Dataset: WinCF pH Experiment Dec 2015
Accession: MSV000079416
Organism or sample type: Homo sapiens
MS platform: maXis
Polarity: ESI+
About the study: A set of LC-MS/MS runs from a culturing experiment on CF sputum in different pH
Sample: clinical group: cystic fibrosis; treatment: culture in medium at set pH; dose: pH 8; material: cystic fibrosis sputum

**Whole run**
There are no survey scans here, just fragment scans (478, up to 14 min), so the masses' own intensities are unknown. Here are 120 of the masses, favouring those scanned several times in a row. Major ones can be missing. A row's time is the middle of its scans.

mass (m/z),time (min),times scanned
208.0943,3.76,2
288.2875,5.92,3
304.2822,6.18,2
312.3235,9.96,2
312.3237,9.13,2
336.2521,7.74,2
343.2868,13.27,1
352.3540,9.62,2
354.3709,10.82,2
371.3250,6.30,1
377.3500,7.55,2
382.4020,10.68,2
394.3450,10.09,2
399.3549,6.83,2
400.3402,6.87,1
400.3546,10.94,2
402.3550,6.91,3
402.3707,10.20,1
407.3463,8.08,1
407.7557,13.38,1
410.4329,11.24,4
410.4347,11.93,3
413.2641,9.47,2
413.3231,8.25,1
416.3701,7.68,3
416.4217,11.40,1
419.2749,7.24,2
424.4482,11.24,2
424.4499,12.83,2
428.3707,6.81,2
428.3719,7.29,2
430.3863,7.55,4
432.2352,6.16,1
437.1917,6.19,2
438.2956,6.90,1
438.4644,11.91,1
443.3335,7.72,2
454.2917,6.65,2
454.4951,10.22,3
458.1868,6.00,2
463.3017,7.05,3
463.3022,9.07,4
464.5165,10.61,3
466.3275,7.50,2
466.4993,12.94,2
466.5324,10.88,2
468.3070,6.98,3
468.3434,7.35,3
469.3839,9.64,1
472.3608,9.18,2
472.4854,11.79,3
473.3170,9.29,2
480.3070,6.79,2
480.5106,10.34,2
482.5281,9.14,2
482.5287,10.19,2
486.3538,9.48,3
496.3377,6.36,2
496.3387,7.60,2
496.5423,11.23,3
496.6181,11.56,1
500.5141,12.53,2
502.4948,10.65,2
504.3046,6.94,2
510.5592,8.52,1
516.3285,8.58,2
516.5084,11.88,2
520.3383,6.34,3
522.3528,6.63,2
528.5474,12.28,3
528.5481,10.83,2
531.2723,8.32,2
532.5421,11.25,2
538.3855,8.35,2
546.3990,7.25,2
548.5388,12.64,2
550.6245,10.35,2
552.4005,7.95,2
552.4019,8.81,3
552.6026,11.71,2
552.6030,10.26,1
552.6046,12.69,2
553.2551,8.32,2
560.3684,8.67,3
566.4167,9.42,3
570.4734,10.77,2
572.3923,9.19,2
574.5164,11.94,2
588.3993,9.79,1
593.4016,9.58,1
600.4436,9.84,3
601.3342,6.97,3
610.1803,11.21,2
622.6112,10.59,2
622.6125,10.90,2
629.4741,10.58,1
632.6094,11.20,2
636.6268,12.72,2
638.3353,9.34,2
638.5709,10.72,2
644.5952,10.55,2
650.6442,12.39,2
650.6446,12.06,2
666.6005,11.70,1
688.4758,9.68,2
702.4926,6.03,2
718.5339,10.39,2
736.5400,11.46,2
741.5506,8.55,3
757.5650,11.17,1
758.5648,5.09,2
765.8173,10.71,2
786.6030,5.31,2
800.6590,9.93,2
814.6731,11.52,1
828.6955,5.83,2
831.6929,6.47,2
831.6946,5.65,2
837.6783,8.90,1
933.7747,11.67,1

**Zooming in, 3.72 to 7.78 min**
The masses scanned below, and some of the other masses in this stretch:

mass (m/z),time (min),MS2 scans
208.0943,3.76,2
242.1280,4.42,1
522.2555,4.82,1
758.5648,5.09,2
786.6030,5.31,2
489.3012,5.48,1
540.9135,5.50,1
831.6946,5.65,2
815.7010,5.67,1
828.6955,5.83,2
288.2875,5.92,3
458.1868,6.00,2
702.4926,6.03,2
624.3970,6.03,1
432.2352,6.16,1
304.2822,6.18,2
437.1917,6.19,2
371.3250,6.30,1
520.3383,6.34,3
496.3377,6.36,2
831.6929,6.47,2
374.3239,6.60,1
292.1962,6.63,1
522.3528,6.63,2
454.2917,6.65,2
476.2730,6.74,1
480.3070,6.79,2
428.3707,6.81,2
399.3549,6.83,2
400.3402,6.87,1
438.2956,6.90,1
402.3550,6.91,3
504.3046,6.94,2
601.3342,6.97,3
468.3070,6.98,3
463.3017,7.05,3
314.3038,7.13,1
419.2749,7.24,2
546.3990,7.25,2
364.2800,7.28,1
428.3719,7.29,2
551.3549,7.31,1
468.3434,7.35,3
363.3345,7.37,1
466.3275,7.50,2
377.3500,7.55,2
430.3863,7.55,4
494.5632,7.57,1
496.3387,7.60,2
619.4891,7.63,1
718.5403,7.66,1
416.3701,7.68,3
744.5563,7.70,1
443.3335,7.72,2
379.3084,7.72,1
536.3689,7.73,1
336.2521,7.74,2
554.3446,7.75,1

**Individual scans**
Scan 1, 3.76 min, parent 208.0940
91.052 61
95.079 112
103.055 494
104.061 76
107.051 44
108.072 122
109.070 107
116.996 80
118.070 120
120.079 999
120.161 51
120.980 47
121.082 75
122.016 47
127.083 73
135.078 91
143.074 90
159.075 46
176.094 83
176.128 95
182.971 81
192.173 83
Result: Composition C11H14NO3+; not identified further. A better scan would help confirm this.

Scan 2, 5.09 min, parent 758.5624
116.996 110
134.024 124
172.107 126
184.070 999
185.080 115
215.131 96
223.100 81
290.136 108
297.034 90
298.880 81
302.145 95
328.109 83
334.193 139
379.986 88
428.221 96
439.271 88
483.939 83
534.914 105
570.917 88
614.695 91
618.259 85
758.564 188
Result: Tentative composition C42H81NO8P+.

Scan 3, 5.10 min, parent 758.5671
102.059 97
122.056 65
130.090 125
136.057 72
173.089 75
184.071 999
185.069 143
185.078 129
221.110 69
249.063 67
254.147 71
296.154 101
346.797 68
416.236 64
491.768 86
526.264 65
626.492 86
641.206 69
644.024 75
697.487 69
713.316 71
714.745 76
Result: Tentative composition C42H81NO8P+.

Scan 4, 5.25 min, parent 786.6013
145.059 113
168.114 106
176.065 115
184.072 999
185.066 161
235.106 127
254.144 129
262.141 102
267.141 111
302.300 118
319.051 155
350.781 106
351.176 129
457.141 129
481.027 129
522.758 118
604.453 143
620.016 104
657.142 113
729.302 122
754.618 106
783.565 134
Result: Tentative composition C44H85NO8P+. A better scan would help confirm this.

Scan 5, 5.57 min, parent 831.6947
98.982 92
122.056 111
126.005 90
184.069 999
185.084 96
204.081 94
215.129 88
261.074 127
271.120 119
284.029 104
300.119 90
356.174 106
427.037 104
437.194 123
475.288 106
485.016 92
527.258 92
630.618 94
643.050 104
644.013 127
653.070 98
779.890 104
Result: Tentative composition C47H96N2O7P+. A better scan would help confirm this.

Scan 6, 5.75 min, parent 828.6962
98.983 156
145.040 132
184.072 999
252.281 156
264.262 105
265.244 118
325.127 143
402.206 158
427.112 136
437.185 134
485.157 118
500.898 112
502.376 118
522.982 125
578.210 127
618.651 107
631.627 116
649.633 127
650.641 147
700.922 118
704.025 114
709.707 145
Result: No formula scored well. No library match.

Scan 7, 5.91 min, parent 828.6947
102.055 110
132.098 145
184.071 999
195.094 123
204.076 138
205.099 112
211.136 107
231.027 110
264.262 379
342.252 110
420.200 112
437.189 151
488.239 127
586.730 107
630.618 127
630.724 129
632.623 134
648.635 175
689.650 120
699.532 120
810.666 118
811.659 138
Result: Losses from the precursor: C6H12O6 to 648.635. Fragments with one fitting formula: 102.055 C4H8NO2+. No formula scored well. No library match.

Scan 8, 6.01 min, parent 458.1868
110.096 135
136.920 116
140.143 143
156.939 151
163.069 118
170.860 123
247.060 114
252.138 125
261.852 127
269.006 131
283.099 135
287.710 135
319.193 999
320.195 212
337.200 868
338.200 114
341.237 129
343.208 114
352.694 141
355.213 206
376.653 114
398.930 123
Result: Fragments with one fitting formula: 140.143 C9H18N+, 110.096 C7H12N+. No formula scored well. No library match.

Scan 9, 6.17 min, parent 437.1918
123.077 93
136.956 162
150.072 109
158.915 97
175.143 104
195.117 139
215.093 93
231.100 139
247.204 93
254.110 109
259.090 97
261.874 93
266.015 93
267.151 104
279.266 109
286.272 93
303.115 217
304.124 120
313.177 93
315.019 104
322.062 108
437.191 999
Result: Composition C24H30NaO6+; not identified further. Another ion of the same compound would help confirm this.

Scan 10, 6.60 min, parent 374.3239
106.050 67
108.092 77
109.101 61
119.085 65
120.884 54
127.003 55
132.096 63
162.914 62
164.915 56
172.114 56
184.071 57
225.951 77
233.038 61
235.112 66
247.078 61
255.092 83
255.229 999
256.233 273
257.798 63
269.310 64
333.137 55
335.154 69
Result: Tentative composition C21H44NO4+. Much of the strong signal is not assigned to this ion.

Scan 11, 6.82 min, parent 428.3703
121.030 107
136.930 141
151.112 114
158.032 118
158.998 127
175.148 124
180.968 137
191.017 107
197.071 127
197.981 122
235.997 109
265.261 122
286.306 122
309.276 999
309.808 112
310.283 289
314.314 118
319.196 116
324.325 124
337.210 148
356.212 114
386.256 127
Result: Composition C25H50NO4+; not identified further. Much of the strong signal is not assigned to this ion.

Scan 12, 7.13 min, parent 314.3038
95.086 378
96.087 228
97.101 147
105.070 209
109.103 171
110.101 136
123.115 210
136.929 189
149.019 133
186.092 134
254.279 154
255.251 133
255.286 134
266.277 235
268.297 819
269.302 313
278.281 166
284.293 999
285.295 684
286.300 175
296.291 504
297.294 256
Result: Composition C19H40NO2+; not identified further. Much of the strong signal is not assigned to this ion.

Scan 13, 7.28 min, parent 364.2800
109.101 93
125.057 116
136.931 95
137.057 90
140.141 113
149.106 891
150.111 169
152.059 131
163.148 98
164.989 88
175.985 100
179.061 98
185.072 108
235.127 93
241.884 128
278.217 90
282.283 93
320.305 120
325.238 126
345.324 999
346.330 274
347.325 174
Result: Tentative composition C20H39NNaO3+. Another ion of the same compound would help confirm this. Much of the strong signal is not assigned to this ion.

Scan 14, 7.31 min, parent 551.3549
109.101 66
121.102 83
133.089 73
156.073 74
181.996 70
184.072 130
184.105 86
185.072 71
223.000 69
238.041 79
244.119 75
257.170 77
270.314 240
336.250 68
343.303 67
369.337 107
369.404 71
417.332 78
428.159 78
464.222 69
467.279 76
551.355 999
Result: Fragments with one fitting formula: 109.101 C8H13+. No formula scored well. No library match.

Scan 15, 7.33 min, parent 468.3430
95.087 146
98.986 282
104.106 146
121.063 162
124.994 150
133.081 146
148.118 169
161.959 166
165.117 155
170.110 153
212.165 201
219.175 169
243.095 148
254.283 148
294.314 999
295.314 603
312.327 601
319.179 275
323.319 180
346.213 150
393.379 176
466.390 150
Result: Tentative composition C23H51NO6P+. A better scan would help confirm this.

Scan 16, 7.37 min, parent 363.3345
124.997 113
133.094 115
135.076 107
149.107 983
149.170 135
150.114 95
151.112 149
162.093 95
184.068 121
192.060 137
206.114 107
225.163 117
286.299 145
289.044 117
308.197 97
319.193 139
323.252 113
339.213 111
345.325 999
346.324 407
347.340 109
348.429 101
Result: Tentative composition C23H43N2O+.

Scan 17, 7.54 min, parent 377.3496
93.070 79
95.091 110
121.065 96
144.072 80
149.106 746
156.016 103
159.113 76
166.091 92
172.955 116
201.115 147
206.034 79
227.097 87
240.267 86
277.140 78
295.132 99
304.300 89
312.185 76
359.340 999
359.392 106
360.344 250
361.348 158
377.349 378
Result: Tentative composition C24H45N2O+. Estimated probability 0.58.
Peak assignments: 377.349: precursor | 359.340: C24H43N2+ (H2O lost) | 304.300: C21H38N+ (C3H7NO lost) | 240.267: C16H34N+ (C8H11NO lost) | 149.106: C9H13N2+ | 121.065: C8H9O+ | 93.070: C7H9+

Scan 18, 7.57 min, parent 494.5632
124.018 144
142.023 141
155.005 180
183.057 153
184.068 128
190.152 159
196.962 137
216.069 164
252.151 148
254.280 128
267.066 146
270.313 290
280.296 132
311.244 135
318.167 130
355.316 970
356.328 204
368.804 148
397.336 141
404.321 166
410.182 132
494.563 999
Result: Tentative composition C34H72N+. Much of the strong signal is not assigned to this ion.

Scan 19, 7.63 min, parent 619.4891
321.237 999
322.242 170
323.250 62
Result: Tentative composition C36H68NaO6+. Estimated probability 0.82.
Peak assignments: 321.237: C18H34NaO3+

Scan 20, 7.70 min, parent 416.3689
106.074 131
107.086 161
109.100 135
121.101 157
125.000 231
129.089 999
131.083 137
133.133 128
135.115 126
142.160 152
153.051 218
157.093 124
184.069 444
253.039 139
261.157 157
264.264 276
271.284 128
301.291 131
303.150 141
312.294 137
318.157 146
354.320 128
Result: Fragments with one fitting formula: 133.133 C6H17N2O+, 121.101 C9H13+, 107.086 C8H11+. No formula scored well. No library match.

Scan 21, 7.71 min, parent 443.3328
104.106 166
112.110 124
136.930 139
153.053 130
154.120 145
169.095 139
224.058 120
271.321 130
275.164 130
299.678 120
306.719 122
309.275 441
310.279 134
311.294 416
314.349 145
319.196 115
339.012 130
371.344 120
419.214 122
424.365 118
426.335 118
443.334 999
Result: Losses from the precursor: C5H8O4 to 311.294. Fragments with one fitting formula: 104.106 C5H14NO+. Possible markers: 104.106 (choline). No formula scored well. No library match.

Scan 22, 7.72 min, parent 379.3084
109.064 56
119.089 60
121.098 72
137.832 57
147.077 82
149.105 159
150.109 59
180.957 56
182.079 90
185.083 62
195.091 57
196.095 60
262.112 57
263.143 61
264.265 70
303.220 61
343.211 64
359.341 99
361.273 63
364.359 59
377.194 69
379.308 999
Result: No formula scored well. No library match.

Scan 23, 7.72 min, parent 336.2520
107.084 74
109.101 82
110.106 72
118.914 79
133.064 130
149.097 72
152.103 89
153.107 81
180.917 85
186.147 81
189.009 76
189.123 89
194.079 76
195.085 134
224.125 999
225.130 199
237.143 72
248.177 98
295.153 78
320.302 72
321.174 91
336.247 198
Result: Composition C20H34NO3+; not identified further. Much of the strong signal is not assigned to this ion.

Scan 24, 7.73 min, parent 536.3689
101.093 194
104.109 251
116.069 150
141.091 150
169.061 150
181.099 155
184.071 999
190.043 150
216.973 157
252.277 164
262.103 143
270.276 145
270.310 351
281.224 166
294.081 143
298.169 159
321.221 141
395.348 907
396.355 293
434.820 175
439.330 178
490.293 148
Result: Tentative composition C27H55NO7P+.

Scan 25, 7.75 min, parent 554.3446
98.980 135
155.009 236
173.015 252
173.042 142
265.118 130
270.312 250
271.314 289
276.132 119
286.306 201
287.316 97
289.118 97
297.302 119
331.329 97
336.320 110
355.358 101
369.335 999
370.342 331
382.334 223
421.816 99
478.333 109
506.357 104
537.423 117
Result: Tentative composition C26H53NO9P+. A better scan would help confirm this. Estimated probability 0.77.
Peak assignments: 369.335: C23H45O3+ (C3H8NO6P lost) | 355.358: C23H47O2+ (C3H6NO7P lost) | 289.118: C13H22O5P+ | 265.118: C11H22O5P+ | 155.009: C3H8O5P+

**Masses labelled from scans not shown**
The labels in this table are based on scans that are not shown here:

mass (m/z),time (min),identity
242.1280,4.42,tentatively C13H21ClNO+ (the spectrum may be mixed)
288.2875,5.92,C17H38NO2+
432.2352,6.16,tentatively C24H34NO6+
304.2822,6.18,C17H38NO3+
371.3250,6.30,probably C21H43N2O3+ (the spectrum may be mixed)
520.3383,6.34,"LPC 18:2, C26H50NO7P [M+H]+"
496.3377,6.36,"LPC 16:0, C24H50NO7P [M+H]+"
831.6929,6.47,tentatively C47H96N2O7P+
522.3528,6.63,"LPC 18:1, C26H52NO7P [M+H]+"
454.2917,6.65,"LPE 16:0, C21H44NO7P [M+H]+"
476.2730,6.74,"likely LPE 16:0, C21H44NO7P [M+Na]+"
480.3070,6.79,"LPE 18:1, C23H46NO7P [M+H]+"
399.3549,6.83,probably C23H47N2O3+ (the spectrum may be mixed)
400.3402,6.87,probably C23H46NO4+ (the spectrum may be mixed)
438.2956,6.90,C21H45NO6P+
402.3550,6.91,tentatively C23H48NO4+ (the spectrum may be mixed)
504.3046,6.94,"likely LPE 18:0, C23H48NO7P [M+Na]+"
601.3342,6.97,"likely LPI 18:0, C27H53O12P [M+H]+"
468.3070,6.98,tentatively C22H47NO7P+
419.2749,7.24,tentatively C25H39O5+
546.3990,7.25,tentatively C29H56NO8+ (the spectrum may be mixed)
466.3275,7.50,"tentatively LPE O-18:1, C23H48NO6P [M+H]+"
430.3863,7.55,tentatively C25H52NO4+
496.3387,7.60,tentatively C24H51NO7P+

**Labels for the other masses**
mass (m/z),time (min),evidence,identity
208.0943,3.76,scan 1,probably C11H14NO3+
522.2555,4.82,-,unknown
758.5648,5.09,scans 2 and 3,tentatively C42H81NO8P+
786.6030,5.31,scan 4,tentatively C44H85NO8P+
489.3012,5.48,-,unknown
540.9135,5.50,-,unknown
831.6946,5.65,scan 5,tentatively C47H96N2O7P+
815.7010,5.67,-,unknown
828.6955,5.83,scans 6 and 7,unknown
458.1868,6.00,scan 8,unknown
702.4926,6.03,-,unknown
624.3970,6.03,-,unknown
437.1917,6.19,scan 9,probably C24H30NaO6+
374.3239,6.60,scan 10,tentatively C21H44NO4+ (the spectrum may be mixed)
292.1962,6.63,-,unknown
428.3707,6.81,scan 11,probably C25H50NO4+ (the spectrum may be mixed)
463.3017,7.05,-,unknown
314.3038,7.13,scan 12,probably C19H40NO2+ (the spectrum may be mixed)
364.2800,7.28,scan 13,tentatively C20H39NNaO3+ (the spectrum may be mixed)
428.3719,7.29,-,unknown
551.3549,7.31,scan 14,unknown
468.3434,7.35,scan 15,tentatively C23H51NO6P+
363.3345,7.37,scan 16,tentatively C23H43N2O+
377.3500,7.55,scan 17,tentatively C24H45N2O+
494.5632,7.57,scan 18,tentatively C34H72N+ (the spectrum may be mixed)
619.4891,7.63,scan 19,tentatively C36H68NaO6+
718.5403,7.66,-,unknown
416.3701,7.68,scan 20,unknown
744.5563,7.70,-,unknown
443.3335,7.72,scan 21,unknown
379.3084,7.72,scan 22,unknown
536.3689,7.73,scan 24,tentatively C27H55NO7P+
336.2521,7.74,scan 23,probably C20H34NO3+ (the spectrum may be mixed)
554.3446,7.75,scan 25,tentatively C26H53NO9P+